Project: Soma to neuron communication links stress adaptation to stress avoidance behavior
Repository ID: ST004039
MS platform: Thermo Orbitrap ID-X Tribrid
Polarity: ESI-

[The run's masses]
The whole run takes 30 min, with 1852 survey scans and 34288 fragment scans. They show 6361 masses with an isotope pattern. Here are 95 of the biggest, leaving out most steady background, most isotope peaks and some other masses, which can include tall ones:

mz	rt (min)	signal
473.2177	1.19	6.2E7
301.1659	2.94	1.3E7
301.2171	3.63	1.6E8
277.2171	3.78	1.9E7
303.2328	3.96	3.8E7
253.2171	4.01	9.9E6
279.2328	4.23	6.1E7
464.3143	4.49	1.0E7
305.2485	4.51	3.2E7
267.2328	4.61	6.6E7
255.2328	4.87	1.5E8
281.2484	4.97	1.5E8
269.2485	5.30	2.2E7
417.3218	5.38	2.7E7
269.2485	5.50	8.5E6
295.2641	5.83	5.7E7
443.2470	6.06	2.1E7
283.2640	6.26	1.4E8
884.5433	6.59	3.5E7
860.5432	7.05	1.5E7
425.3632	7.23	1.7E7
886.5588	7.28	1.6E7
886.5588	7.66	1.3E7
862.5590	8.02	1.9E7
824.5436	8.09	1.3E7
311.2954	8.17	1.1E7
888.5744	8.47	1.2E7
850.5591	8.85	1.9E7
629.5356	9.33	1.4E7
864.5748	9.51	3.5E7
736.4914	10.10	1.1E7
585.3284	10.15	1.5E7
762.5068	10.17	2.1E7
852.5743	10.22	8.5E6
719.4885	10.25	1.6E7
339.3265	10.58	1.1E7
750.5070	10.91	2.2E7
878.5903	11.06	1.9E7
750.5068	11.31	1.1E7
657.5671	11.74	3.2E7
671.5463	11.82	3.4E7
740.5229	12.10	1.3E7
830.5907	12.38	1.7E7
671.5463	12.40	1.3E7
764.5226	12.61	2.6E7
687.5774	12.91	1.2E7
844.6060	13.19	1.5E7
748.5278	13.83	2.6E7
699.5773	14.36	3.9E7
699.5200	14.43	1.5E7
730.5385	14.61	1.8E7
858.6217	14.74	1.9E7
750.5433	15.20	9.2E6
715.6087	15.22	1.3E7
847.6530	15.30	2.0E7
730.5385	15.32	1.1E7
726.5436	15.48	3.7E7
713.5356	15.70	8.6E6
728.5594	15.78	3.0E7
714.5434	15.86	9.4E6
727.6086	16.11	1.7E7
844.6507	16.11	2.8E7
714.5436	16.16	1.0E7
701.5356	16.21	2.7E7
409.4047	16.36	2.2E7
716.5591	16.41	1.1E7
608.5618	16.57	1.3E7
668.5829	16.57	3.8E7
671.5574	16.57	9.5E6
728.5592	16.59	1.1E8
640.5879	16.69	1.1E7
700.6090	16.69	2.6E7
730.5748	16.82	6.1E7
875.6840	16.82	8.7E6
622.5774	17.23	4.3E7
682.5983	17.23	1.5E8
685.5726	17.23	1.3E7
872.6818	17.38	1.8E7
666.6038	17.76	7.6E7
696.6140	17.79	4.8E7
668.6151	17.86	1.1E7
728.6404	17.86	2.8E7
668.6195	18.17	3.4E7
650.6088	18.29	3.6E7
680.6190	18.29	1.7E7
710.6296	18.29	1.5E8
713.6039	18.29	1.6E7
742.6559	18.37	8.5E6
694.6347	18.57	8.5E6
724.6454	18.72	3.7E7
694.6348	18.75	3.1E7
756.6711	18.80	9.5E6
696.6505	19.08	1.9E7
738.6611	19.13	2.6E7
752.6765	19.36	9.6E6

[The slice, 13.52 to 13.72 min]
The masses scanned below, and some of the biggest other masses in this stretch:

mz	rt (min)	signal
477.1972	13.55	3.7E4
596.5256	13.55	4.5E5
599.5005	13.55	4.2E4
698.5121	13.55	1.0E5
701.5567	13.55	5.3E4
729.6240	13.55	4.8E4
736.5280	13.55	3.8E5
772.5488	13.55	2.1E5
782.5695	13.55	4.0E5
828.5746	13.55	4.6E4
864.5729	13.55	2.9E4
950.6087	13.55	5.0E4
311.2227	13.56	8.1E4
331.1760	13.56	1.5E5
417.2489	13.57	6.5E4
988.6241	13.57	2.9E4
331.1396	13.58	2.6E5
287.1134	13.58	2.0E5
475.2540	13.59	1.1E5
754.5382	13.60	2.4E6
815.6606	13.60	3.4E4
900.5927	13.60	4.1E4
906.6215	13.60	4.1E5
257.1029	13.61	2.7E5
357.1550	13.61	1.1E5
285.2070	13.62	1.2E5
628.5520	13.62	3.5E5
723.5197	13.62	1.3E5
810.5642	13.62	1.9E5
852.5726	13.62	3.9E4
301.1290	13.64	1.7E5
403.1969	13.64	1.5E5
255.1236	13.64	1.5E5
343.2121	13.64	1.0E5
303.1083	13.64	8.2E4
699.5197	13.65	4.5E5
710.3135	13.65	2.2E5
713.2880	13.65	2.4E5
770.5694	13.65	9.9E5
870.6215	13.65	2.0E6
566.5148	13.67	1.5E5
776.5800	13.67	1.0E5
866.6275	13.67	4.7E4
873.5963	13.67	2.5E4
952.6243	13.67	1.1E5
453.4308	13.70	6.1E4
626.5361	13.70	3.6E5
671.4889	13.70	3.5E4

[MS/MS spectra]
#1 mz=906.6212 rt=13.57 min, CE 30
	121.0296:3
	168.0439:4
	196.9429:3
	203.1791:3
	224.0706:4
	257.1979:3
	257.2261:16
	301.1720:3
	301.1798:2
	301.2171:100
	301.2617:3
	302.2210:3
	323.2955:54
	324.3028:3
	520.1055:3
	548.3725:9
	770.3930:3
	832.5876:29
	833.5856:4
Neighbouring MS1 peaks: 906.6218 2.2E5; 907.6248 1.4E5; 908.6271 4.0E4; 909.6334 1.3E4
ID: [M+CH3COO]- of PC 20:5_21:1, C49H86NO8P (rule-based lipid annotation). Chain lengths come from the fragments; sn-positions and double-bond positions are open.
Peak assignments:
168.0439 C4H11NO4P-
301.2171 C20H29O2-
323.2955 C21H39O2-
548.3725 C28H55NO7P-
832.5876 C48H83NO8P- (C3H6O2 lost)

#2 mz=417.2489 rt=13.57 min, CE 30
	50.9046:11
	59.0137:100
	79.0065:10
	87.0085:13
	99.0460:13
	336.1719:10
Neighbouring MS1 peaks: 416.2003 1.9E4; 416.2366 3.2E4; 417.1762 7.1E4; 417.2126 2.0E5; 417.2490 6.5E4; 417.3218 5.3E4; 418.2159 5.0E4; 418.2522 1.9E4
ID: Composition C21H37O8-; not identified further.
Peak assignments:
59.0137 C2H3O2-
87.0085 C3H3O3-
99.0460 C5H7O2-

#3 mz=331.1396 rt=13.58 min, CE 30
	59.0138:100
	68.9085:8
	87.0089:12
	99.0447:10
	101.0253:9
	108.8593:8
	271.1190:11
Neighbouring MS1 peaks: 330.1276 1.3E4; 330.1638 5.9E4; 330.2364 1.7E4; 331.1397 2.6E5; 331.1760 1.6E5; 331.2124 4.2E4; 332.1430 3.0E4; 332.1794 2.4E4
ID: Composition C15H23O8-; not identified further.
Peak assignments:
59.0138 C2H3O2-
87.0089 C3H3O3-
99.0447 C5H7O2-
101.0253 C4H5O3-
271.1190 C13H19O6- (C2H4O2 lost)

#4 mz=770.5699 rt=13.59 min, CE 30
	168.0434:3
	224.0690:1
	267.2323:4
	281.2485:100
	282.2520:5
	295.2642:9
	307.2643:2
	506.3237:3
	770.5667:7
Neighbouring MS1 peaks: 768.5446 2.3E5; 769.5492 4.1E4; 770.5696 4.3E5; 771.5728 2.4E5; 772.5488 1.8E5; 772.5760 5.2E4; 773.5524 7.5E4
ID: C43H81NO8P-; most likely C43H82NO8P as [M-H]-. No structure assigned.
Peak assignments:
267.2323 C17H31O2-
281.2485 C18H33O2-
295.2642 C19H35O2-
770.5667 precursor

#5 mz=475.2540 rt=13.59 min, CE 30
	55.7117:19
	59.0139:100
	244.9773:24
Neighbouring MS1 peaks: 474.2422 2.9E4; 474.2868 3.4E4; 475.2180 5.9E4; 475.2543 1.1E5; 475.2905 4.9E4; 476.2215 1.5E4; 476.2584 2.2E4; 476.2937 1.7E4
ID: Composition C23H39O10-; not identified further. A better scan would help confirm this. The spectrum may be mixed.
Peak assignments:
59.0139 C2H3O2-

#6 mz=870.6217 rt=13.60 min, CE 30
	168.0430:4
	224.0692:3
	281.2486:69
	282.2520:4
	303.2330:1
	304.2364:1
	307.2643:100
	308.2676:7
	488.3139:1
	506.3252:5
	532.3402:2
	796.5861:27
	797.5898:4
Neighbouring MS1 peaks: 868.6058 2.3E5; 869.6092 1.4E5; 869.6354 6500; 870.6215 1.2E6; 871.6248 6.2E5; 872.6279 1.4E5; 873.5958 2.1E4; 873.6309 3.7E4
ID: Level 3: PC 18:1_20:2 | C46H86NO8P | [M+CH3COO]-. Double-bond positions are not determined.
Peak assignments:
281.2486 C18H33O2-
307.2643 C20H35O2-
506.3252 C25H49NO7P-
796.5861 C45H83NO8P- (C3H6O2 lost)

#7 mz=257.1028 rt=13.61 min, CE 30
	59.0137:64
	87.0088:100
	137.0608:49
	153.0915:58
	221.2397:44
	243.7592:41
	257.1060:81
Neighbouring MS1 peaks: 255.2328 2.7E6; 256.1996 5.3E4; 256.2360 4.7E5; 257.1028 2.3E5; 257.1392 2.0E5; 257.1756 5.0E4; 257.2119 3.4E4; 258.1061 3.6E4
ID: Composition C12H17O6-; not identified further.
Peak assignments:
59.0137 C2H3O2-
87.0088 C3H3O3-
137.0608 C8H9O2-
153.0915 C9H13O2-
257.1060 precursor

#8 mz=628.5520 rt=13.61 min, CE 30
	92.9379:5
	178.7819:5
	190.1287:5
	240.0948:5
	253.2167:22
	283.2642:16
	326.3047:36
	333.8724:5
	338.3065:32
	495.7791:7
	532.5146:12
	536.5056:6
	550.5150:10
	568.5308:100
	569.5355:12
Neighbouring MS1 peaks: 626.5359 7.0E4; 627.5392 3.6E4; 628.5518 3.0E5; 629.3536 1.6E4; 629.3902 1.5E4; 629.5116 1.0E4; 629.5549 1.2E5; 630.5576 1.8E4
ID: C37H74NO6-; most likely C35H71NO4 as [M+CH3COO]-. No structure assigned.
Peak assignments:
253.2167 C16H29O2-
283.2642 C18H35O2-
338.3065 C21H40NO2-
536.5056 C34H66NO3- (C3H8O3 lost)
568.5308 C35H70NO4- (C2H4O2 lost)

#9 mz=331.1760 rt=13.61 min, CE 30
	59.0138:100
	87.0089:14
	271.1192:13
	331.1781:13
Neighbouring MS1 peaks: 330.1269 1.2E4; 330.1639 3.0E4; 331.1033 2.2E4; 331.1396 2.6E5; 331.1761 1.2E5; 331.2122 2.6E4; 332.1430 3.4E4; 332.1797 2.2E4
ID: Composition C16H27O7-; not identified further.
Peak assignments:
59.0138 C2H3O2-
87.0089 C3H3O3-
271.1192 C13H19O6- (C3H8O lost)
331.1781 precursor

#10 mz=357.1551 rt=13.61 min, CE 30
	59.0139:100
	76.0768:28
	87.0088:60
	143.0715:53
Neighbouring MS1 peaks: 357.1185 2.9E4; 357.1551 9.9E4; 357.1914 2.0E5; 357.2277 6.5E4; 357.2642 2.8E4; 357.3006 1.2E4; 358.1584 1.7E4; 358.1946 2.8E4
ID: Composition C17H25O8-; not identified further.
Peak assignments:
59.0139 C2H3O2-
87.0088 C3H3O3-
143.0715 C7H11O3-

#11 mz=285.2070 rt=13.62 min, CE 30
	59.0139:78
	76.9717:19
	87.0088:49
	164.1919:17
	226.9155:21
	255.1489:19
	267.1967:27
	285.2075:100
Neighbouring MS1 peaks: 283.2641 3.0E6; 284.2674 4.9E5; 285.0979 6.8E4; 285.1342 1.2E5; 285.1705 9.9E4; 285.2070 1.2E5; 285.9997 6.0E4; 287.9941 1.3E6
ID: Composition C16H29O4-; not identified further.
Peak assignments:
59.0139 C2H3O2-
87.0088 C3H3O3-
267.1967 C16H27O3- (H2O lost)
285.2075 precursor

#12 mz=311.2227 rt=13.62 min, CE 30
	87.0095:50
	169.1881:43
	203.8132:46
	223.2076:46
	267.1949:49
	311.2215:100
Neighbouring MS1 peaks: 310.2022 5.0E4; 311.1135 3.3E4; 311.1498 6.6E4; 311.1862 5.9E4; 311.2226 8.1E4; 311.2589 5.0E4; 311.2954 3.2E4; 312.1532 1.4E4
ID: Ion formula probably C18H31O4-. A better scan would help confirm this. The spectrum may be mixed.

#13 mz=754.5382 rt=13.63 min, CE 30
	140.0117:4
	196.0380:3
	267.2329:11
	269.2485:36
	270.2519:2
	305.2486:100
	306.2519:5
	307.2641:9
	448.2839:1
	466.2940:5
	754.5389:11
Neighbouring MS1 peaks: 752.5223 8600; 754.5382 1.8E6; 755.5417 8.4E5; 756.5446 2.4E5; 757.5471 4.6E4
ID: [M-H]- of PE 17:0_20:3, C42H78NO8P (rule-based lipid annotation).
Peak assignments:
140.0117 C2H7NO4P-
267.2329 C17H31O2-
269.2485 C17H33O2-
305.2486 C20H33O2-
307.2641 C20H35O2-
466.2940 C22H45NO7P-
754.5389 precursor

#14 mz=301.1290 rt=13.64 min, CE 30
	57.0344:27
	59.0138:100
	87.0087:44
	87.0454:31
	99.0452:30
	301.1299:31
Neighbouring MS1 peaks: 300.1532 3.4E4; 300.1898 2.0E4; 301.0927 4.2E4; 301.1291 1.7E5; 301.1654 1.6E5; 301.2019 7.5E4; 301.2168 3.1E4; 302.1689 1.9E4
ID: Composition C14H21O7-; not identified further.
Peak assignments:
57.0344 C3H5O-
59.0138 C2H3O2-
87.0087 C3H3O3-
87.0454 C4H7O2-
99.0452 C5H7O2-
301.1299 precursor

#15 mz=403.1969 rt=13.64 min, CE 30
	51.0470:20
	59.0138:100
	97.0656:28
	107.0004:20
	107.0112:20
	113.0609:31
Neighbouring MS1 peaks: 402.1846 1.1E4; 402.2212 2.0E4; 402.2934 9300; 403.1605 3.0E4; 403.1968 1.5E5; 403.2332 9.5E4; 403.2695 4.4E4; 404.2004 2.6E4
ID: Composition C19H31O9-; not identified further.
Peak assignments:
59.0138 C2H3O2-
97.0656 C6H9O-
113.0609 C6H9O2-

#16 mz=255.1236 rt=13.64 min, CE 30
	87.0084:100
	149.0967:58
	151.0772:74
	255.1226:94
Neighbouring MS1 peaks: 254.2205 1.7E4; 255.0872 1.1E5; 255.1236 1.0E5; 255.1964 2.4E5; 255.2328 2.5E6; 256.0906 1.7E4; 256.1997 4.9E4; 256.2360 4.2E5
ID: Composition C13H19O5-; not identified further.
Peak assignments:
87.0084 C3H3O3-
149.0967 C10H13O-
151.0772 C9H11O2-
255.1226 precursor

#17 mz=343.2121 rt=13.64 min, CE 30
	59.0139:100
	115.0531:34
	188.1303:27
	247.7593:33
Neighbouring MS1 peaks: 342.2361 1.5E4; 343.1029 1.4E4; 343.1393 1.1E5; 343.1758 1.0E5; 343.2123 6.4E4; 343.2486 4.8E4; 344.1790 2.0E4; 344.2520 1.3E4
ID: Composition C18H31O6-; not identified further.
Peak assignments:
59.0139 C2H3O2-

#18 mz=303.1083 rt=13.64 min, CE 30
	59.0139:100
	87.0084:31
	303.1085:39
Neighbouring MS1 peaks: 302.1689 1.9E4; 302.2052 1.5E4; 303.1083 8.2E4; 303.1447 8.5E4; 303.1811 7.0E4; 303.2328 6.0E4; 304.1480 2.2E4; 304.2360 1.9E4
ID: Ion formula probably C13H19O8-. The spectrum may be mixed.
Peak assignments:
59.0139 C2H3O2-
87.0084 C3H3O3-
303.1085 precursor

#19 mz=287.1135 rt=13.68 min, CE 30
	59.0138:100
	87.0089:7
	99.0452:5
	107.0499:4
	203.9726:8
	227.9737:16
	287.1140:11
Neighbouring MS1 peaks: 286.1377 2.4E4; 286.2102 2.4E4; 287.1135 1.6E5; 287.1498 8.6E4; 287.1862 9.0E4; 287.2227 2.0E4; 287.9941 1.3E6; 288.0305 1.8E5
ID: Ion formula probably C13H19O7-. The spectrum may be mixed.
Peak assignments:
59.0138 C2H3O2-
87.0089 C3H3O3-
99.0452 C5H7O2-
107.0499 C7H7O-
287.1140 precursor

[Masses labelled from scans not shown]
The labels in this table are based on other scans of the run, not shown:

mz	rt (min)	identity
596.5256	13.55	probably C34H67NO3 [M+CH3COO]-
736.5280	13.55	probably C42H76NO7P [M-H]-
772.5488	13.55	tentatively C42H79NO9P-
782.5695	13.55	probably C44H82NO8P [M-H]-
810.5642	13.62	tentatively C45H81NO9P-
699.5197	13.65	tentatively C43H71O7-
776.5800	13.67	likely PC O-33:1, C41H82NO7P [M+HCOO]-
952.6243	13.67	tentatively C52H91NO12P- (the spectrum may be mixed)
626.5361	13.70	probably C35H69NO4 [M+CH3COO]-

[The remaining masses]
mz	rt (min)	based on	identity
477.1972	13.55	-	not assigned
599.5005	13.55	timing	probably [M+NO3]- of the molecule that gives 596.5256 (C34H67NO3)
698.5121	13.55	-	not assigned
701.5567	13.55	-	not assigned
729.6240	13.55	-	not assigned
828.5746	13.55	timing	probably [M+HCOO]- of the molecule that gives 782.5695 (C44H82NO8P)
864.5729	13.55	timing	probably [M-H+CH3COONa]- of the molecule that gives 782.5695 (C44H82NO8P)
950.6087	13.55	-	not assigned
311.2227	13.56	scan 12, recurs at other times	tentatively C18H31O4- (the spectrum may be mixed) (perhaps background, or a peak's tail)
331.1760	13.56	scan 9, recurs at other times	C16H27O7- (perhaps background, or a peak's tail)
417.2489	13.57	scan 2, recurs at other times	C21H37O8- (perhaps background, or a peak's tail)
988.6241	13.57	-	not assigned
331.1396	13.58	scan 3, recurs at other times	C15H23O8- (perhaps background, or a peak's tail)
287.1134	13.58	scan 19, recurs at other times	tentatively C13H19O7- (the spectrum may be mixed) (perhaps background, or a peak's tail)
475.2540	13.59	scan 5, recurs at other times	probably C23H39O10- (the spectrum may be mixed) (perhaps background, or a peak's tail)
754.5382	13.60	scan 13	PE 17:0_20:3, C42H78NO8P [M-H]-
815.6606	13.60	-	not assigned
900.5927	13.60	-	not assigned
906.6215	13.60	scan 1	PC 20:5_21:1, C49H86NO8P [M+CH3COO]-
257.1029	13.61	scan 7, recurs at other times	C12H17O6- (perhaps background, or a peak's tail)
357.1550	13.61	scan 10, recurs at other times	C17H25O8- (perhaps background, or a peak's tail)
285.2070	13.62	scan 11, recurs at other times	C16H29O4- (perhaps background, or a peak's tail)
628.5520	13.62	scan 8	probably C35H71NO4 [M+CH3COO]-
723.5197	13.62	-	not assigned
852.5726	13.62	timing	probably [M-H+CH3COONa]- of the molecule that gives 770.5694 (C43H82NO8P)
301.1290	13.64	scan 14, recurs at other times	C14H21O7- (perhaps background, or a peak's tail)
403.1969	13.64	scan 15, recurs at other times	C19H31O9- (perhaps background, or a peak's tail)
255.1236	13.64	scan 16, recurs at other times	C13H19O5- (perhaps background, or a peak's tail)
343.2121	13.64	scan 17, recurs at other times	C18H31O6- (perhaps background, or a peak's tail)
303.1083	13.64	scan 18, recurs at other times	tentatively C13H19O8- (the spectrum may be mixed) (perhaps background, or a peak's tail)
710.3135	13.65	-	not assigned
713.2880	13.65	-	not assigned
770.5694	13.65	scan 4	probably C43H82NO8P [M-H]-
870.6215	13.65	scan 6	PC 18:1_20:2, C46H86NO8P [M+CH3COO]-
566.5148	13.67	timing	probably [M-H]- of the molecule that gives 626.5361 (C35H69NO4)
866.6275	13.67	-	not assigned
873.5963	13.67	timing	probably [M+NO3]- of the molecule that gives 870.6215 (PC 18:1_20:2)
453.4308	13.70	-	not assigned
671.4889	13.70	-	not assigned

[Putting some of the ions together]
- At 13.55 min, 2 masses probably come from one molecule, C34H67NO3: 596.5256 [M+CH3COO]- and 599.5005 [M+NO3]-.
- At 13.55 min, 3 masses probably come from one molecule, C44H82NO8P: 782.5695 [M-H]-, 828.5746 [M+HCOO]- and 864.5729 [M-H+CH3COONa]-.
- At 13.65 min, 2 masses probably come from one molecule, PC 18:1_20:2 (C46H86NO8P): 870.6215 [M+CH3COO]- and 873.5963 [M+NO3]-.
- At 13.65 min, 2 masses probably come from one molecule, C43H82NO8P: 770.5694 [M-H]- and 852.5726 [M-H+CH3COONa]-.
- At 13.70 min, 2 masses probably come from one molecule, C35H69NO4: 626.5361 [M+CH3COO]- and 566.5148 [M-H]-.